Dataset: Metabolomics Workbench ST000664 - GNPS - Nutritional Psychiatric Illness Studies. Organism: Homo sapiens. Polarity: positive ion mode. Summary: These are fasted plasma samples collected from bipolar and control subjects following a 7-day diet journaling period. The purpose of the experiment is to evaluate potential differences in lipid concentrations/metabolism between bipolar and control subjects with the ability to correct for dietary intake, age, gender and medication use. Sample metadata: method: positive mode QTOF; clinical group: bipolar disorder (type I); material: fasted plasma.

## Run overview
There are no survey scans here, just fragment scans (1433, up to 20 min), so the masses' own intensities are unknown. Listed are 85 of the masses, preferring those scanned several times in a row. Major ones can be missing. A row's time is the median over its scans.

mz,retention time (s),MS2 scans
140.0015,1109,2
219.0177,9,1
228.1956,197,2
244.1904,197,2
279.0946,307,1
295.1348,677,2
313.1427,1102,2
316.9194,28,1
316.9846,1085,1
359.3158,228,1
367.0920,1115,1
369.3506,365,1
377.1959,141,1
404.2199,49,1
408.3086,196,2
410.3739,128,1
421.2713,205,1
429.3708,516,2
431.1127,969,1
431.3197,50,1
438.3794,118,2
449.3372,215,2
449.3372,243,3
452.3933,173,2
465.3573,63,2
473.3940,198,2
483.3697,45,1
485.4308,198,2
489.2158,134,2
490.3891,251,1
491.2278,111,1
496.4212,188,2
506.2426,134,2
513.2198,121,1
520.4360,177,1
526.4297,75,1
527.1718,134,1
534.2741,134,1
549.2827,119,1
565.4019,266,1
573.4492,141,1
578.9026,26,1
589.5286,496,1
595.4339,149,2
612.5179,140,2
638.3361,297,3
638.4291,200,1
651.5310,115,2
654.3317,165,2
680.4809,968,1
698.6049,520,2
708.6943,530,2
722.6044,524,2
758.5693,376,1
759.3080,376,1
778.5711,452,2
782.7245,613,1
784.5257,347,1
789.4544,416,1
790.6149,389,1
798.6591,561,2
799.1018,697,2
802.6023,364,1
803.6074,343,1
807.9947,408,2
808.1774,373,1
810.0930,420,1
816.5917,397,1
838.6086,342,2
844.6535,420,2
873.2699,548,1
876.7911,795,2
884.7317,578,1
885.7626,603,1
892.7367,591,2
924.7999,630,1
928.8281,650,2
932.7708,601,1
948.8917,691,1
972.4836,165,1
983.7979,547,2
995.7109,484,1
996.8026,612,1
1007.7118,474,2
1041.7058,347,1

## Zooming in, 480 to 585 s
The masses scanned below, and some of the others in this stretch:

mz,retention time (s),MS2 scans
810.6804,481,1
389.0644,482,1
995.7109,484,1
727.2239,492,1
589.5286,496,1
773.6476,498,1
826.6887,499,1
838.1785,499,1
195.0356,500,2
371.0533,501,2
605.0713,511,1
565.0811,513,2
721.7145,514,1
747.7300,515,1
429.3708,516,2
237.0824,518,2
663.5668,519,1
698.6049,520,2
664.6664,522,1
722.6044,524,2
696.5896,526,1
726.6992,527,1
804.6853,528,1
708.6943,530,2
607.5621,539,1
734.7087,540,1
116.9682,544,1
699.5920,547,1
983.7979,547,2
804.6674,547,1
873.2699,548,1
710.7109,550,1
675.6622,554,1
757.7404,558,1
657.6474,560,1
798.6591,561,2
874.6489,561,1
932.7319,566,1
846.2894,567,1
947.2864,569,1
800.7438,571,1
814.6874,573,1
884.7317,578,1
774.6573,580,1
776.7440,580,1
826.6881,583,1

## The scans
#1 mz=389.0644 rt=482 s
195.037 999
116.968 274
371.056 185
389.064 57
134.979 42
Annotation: The ion at 195.037 would be the monomer if this is a proton-bound dimer. Neutral losses: H2O to 371.056.

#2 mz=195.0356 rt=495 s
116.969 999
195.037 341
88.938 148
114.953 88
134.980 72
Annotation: Reads as inorganic or metal-containing ion. Estimated probability 0.80.

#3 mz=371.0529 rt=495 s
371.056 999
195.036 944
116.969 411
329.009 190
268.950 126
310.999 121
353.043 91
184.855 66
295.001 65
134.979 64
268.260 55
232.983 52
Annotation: Reads as metal adduct ion. Estimated probability 0.78.

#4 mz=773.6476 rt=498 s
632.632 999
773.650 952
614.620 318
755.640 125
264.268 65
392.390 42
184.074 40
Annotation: Tentatively the lipid PE-Cer 42:1;O2 (C44H89N2O6P, [M+H]+). Estimated probability 0.70.
Peak assignments: 184.074 C5H15NO4P+; 264.268 C18H34N+; 392.390 C26H50NO+; 755.640 C44H88N2O5P+ (loss of H2O); 773.650 C44H90N2O6P+ (precursor)

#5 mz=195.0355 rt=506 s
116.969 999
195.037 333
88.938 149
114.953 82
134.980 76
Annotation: Reads as inorganic or metal-containing ion. Estimated probability 0.80.

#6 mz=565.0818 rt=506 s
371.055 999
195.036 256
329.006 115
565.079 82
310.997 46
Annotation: Tentative formulas, best first: C16H27N2O16P2+ 0.23.

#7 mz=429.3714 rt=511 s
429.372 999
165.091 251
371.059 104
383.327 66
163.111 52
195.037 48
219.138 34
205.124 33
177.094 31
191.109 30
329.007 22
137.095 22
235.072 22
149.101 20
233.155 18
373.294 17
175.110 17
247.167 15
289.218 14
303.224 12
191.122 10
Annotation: Ion C29H49O2+, likely [M+H]+ of C29H48O2; structure open. Estimated probability 0.81. Likely class: Prenol lipids.
Ranked candidates for C29H48O2 [M+H]+: Cc1c(C)c2c(c(C)c1O)CCC(C)(C=CCC(C)CCCC(C)CCCC(C)C)O2 (0.25); C=C(C)C(CCC(C)CCCC(C)C)CCC1(C)CCc2c(C)c(O)c(C)c(C)c2O1 (0.03); none of these (0.72)
Peak assignments: 163.111 C11H15O+; 165.091 C10H13O2+; 191.109 C12H15O2+; 205.124 C13H17O2+; 219.138 C14H19O2+; 233.155 C15H21O2+; 289.218 C19H29O2+; 429.372 C29H49O2+ (precursor)

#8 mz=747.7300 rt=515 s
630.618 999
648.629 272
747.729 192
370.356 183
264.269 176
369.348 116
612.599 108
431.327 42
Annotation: Tentatively the lipid Cer 48:3;O2 (C48H91NO3, [M+NH4]+). Estimated probability 0.62.
Peak assignments: 264.269 C18H34N+; 369.348 C22H45N2O2+; 630.618 C42H80NO2+; 648.629 C42H82NO3+ (loss of C6H13N); 747.729 C48H95N2O3+ (precursor)

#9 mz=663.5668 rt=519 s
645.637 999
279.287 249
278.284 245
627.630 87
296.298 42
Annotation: Best ion formula, uncertain: C45H75O3+. A better scan would help confirm this. Some main peaks are unassigned, so the spectrum may be mixed.

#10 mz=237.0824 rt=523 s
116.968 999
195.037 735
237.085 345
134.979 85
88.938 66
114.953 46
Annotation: Reads as inorganic or metal-containing ion. Estimated probability 0.93.

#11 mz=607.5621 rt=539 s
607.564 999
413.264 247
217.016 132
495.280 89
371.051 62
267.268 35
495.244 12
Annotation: Best ion formula, uncertain: C39H75O4+. This ion alone may not settle the call.

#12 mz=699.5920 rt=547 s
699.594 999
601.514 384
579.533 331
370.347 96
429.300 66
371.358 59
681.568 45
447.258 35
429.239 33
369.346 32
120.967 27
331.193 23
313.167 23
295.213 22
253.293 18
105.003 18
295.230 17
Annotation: Reads as inorganic or metal-containing ion. Estimated probability 0.80.

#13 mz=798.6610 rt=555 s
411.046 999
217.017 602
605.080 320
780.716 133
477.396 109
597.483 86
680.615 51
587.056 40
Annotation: Best ion formula, uncertain: C50H88NO6+. A better scan would help confirm this.

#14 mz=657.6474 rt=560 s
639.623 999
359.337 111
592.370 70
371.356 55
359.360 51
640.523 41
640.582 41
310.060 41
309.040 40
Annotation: Tentative formulas, best first: C40H85N2O4+ 0.10.

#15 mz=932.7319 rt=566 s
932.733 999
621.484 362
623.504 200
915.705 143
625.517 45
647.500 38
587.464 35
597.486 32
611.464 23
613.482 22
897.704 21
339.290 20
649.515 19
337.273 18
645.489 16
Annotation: Best ion formula, uncertain: C59H98NO7+.

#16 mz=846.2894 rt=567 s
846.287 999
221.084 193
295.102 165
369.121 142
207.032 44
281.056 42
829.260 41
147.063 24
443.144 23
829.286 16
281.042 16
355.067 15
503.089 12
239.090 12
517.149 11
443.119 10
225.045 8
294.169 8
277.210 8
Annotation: Reads as siloxane background ion. Estimated probability 0.95.

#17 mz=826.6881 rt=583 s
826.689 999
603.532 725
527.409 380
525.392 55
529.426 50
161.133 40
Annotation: Best ion formula, uncertain: C52H92NO6+.

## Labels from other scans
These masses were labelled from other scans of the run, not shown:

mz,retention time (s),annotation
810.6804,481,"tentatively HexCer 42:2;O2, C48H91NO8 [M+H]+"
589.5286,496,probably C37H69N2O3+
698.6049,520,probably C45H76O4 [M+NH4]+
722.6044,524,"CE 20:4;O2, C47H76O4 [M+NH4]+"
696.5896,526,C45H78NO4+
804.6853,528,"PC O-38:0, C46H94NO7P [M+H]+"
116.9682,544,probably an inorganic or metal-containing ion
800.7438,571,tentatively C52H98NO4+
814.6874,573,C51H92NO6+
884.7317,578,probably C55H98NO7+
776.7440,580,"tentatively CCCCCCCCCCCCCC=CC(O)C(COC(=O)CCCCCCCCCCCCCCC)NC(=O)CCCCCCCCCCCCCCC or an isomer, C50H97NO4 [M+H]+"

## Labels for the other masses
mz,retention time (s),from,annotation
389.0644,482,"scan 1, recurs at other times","not assigned (perhaps background, or a peak's tail)"
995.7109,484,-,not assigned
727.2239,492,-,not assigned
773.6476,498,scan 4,"tentatively PE-Cer 42:1;O2, C44H89N2O6P [M+H]+"
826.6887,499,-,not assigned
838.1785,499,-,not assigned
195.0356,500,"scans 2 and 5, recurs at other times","probably an inorganic or metal-containing ion (perhaps background, or a peak's tail)"
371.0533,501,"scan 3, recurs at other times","probably a metal adduct ion (perhaps background, or a peak's tail)"
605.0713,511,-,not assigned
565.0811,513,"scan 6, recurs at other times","not assigned (perhaps background, or a peak's tail)"
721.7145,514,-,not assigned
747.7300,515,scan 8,"tentatively Cer 48:3;O2, C48H91NO3 [M+NH4]+"
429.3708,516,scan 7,probably C29H48O2 [M+H]+
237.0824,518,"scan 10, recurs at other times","probably an inorganic or metal-containing ion (perhaps background, or a peak's tail)"
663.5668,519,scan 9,tentatively C45H75O3+ (the spectrum may be mixed)
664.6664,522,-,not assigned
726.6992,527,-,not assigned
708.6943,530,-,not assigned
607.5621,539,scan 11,tentatively C39H75O4+
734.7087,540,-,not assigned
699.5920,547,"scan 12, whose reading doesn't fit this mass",not assigned
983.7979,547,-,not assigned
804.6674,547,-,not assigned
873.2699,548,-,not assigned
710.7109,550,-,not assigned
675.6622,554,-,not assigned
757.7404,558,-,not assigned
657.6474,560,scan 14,not assigned
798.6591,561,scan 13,tentatively C50H88NO6+
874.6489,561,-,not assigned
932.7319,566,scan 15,tentatively C59H98NO7+
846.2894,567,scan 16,probably a siloxane background ion
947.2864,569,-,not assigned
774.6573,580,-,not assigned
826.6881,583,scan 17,tentatively C52H92NO6+